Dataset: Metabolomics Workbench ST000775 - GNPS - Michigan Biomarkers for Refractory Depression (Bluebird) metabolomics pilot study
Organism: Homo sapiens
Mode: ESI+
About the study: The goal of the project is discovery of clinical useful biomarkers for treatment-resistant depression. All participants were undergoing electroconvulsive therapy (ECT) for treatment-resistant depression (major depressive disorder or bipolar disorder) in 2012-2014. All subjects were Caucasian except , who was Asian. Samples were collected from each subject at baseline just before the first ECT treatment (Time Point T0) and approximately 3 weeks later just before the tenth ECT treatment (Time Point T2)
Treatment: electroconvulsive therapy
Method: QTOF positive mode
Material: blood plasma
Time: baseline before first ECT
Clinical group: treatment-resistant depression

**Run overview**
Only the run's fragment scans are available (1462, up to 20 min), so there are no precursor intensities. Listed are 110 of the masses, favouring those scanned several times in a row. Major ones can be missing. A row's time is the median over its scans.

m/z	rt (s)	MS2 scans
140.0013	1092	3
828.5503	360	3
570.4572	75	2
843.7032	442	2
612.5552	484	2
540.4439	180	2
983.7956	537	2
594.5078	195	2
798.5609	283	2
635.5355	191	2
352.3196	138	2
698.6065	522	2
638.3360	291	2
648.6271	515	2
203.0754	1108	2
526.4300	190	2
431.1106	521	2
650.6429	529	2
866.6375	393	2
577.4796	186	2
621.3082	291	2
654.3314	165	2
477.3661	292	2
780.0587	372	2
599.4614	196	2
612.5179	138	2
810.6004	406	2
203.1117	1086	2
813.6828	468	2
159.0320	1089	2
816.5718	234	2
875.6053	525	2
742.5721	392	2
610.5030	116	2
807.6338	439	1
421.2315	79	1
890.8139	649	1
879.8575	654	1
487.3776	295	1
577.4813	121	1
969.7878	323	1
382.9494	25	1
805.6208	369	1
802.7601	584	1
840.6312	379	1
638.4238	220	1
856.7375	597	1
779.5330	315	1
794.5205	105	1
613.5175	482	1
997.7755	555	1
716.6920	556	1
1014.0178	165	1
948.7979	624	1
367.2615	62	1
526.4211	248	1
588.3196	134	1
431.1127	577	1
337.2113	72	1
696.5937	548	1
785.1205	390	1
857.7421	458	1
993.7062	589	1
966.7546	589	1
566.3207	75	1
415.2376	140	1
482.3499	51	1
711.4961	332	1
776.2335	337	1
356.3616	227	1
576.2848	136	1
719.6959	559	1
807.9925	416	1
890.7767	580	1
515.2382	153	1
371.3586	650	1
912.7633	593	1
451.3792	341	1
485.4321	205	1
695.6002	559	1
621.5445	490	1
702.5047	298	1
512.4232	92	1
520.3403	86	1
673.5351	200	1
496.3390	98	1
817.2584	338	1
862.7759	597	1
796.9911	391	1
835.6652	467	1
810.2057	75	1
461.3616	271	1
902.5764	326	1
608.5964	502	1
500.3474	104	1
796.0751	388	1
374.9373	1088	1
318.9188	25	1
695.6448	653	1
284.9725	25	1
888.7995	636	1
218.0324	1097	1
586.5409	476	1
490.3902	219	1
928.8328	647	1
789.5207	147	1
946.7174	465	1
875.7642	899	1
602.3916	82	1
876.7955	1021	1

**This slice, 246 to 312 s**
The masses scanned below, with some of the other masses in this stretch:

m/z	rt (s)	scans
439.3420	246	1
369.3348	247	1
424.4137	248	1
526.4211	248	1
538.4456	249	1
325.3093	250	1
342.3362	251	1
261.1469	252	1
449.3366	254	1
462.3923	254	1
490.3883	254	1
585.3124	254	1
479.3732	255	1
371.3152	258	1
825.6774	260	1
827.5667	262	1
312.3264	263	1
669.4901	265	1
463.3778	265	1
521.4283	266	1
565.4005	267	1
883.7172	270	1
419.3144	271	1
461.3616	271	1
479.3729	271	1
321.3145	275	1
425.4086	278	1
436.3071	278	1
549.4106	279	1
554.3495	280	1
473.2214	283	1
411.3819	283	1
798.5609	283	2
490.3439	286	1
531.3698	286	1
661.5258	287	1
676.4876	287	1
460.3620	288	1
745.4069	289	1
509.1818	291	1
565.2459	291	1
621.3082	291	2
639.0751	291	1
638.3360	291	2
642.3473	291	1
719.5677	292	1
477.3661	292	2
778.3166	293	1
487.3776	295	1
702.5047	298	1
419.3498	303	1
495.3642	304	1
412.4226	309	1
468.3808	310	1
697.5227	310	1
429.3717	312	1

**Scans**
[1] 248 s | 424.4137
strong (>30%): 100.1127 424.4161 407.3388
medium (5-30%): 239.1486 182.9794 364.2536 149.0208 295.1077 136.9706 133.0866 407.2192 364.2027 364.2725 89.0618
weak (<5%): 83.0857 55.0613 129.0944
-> Low-mass fragments fit 133.0866 C6H13O3+, 100.1127 C6H14N+.

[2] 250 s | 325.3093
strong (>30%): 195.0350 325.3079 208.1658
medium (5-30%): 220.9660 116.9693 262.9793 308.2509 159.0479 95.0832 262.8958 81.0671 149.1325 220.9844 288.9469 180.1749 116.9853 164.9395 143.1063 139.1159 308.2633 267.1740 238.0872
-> Best ion formula, uncertain: C21H41O2+. This scan alone may not settle the call.

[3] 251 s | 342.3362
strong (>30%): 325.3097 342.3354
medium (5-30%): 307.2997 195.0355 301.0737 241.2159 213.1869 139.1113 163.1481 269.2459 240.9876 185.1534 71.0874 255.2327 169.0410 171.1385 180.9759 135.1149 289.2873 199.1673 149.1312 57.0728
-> Best ion formula, uncertain: C21H44NO2+.
Annotated peaks:
- 139.1113 C9H15O+
- 163.1481 C12H19+
- 171.1385 C10H19O2+
- 185.1534 C11H21O2+
- 241.2159 C15H29O2+
- 255.2327 C16H31O2+ (loss of C5H13N)
- 307.2997 C21H39O+ (loss of H2O + NH3)
- 325.3097 C21H41O2+ (loss of NH3)
- 342.3354 C21H44NO2+ precursor

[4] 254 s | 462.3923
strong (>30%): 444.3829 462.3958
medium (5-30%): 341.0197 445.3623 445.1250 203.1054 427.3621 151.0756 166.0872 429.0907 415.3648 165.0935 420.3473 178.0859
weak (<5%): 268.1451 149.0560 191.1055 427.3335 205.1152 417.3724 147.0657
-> Formula candidates: C29H52NO3+ 0.90. If right, neutral C29H51NO3, [M+H]+. Assuming C29H52NO3+: fragments: 444.3829 C29H50NO2+, 420.3473 C26H46NO3+, 178.0859 C10H12NO2+, 166.0872 C9H12NO2+, 151.0756 C9H11O2+. Mass differences fit H2O to 444.3829.

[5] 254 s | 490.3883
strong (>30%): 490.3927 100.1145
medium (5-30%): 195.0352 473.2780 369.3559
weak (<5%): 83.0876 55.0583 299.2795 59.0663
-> The ion is C30H52NO4+. This scan alone may not settle the call.

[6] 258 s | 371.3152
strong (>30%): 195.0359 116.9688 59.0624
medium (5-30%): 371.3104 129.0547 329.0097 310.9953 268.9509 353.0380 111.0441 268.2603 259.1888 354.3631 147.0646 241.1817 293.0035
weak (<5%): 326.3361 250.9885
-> Best ion formula, uncertain: C22H43O4+. The call may need more than this one scan. Much of the strong signal is not assigned to this ion.

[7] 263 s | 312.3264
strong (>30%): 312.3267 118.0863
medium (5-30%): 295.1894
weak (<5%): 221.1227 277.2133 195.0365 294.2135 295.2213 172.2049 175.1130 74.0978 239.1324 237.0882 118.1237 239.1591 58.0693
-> Best ion formula, uncertain: C20H42NO+. The call may need more than this one scan.

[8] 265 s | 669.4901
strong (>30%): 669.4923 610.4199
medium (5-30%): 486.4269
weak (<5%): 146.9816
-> A weak lead: SM 30:1;O2, C35H71N2O6P, [M+Na]+.
Annotated peaks:
- 486.4269 C30H57NNaO2+
- 610.4199 C32H62NNaO6P+ (loss of C3H9N)
- 669.4923 C35H71N2NaO6P+ precursor

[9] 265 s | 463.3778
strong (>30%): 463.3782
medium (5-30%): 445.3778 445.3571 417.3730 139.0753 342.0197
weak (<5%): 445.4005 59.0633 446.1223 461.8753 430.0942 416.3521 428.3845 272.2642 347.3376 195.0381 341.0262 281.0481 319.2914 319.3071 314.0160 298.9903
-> Best ion formula, uncertain: C29H51O4+. This scan alone may not settle the call.

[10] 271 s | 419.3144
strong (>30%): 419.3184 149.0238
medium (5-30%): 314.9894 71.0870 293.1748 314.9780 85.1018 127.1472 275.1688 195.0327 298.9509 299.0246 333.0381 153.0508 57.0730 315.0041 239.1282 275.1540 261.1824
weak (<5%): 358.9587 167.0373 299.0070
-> Ion C26H43O4+, likely [M+H]+ of C26H42O4; structure open.

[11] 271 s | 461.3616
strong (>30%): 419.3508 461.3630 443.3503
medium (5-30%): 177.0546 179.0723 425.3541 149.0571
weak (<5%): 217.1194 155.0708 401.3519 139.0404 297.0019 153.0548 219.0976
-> Ion C29H49O4+, likely [M+H]+ of C29H48O4; structure open.
Candidates for C29H48O4 [M+H]+, with the chance of each:
- Cc1c(O)c(C)c(C(=O)O)c2c1CCC(C)(CCCC(C)CCCC(C)CCCC(C)C)O2, p=0.06
- Cc1c(C)c2c(c(C(=O)O)c1O)CCC(C)(CCCC(C)CCCC(C)CCCC(C)C)O2, p=0.05
- something else, p=0.89
Annotated peaks:
- 155.0708 C8H11O3+
- 177.0546 C10H9O3+
- 419.3508 C27H47O3+ (loss of C2H2O)
- 443.3503 C29H47O3+ (loss of H2O)
- 461.3630 C29H49O4+ precursor

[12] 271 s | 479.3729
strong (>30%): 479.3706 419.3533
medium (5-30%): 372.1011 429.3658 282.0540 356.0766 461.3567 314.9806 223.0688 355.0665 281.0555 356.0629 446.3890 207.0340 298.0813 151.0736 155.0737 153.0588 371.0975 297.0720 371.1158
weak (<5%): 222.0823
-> Best ion formula, uncertain: C29H51O5+. This scan alone may not settle the call.

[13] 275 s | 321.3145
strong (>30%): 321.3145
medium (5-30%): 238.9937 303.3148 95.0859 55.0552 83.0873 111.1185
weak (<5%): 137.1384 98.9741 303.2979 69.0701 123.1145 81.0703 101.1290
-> Best ion formula, uncertain: C22H41O+. This scan alone may not settle the call.

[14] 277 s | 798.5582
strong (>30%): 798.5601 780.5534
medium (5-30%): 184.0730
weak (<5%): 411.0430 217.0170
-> A weak lead: PC 36:4;O, C44H80NO9P, [M+H]+.
Annotated peaks:
- 184.0730 C5H15NO4P+
- 780.5534 C44H79NO8P+ (loss of H2O)
- 798.5601 C44H81NO9P+ precursor

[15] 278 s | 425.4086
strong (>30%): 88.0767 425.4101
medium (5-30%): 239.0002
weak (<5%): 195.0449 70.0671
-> Formula candidates: C26H53N2O2+ 0.64. If right, neutral C26H52N2O2, [M+H]+. Low-mass fragments fit 88.0767 C4H10NO+.

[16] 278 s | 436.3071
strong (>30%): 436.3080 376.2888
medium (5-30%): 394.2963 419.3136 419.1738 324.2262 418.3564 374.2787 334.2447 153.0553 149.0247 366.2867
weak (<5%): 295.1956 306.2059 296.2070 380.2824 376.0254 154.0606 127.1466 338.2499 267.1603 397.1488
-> Mass differences fit C2H2O to 394.2963, C2H4O2 to 376.2888. Low-mass fragments fit 153.0553 C8H9O3+.

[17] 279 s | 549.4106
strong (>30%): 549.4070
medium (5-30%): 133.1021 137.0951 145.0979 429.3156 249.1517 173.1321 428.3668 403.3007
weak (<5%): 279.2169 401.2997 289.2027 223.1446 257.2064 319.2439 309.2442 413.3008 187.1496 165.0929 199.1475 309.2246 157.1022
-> Low-mass fragments fit 157.1022 C12H13+, 133.1021 C10H13+.

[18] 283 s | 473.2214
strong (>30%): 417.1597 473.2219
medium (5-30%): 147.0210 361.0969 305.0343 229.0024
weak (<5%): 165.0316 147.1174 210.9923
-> Formula candidates: C23H39O6P2+ 0.21. Mass differences fit C4H8 to 417.1597.

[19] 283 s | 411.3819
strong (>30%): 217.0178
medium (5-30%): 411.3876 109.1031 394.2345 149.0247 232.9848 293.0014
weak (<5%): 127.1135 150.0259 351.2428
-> The ion is C26H51O3+. Another ion of the same compound would help confirm this. Much of the strong signal is not assigned to this ion.

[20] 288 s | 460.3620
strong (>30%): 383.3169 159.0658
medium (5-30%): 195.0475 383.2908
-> Best ion formula, uncertain: C25H50NO6+.
Annotated peaks:
- 159.0658 C7H11O4+
- 383.3169 C23H43O4+ (loss of C2H7NO2)

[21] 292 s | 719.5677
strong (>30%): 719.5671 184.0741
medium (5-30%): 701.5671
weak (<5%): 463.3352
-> Ion C39H80N2O7P+, likely [M+H]+ of C39H79N2O7P; structure open.
Annotated peaks:
- 184.0741 C5H15NO4P+
- 719.5671 C39H80N2O7P+ precursor

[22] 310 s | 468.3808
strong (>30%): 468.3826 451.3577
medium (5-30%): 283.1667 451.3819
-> Best ion formula, uncertain: C31H50NO2+.
Annotated peaks:
- 451.3577 C31H47O2+ (loss of NH3)
- 451.3819 C31H49NO+•
- 468.3826 C31H50NO2+ precursor

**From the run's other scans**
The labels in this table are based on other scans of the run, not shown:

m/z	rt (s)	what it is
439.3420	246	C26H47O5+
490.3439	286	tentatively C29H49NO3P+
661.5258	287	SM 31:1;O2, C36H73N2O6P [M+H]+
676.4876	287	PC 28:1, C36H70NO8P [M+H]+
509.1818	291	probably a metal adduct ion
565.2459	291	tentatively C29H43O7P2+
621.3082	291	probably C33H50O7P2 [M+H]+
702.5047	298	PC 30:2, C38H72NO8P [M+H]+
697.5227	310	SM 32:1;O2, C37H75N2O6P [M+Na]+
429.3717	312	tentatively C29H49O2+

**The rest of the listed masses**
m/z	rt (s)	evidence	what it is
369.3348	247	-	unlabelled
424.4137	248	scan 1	unlabelled
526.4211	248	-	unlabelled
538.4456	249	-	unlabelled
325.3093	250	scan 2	tentatively C21H41O2+
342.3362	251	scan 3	tentatively C21H44NO2+
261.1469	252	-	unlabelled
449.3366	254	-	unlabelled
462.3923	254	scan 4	unlabelled
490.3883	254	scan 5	probably C30H52NO4+
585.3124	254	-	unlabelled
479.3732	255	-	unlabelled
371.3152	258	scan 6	tentatively C22H43O4+ (the spectrum may be mixed)
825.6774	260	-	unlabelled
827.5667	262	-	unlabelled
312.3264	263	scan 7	tentatively C20H42NO+
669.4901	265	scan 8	tentatively SM 30:1;O2, C35H71N2O6P [M+Na]+
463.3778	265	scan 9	tentatively C29H51O4+
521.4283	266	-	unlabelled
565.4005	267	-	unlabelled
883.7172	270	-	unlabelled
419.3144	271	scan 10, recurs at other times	probably C26H42O4 [M+H]+ (perhaps background, or a peak's tail)
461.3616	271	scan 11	probably C29H48O4 [M+H]+
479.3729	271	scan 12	tentatively C29H51O5+
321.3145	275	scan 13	tentatively C22H41O+
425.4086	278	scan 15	unlabelled
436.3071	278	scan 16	unlabelled
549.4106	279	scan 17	unlabelled
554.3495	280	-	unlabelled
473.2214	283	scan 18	unlabelled
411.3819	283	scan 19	probably C26H51O3+ (the spectrum may be mixed)
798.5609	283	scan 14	tentatively PC 36:4;O, C44H80NO9P [M+H]+
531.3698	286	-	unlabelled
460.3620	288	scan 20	tentatively C25H50NO6+
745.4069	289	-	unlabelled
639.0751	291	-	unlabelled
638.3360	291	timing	probably [M+NH4]+ of the molecule that gives 621.3082 (C33H50O7P2)
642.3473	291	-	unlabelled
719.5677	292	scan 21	probably C39H79N2O7P [M+H]+
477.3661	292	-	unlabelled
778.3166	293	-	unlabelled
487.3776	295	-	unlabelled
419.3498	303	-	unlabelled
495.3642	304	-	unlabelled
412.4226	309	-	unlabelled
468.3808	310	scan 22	tentatively C31H50NO2+

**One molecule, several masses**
- At 291 s, 2 masses probably come from one molecule, C33H50O7P2: 621.3082 [M+H]+ and 638.3360 [M+NH4]+.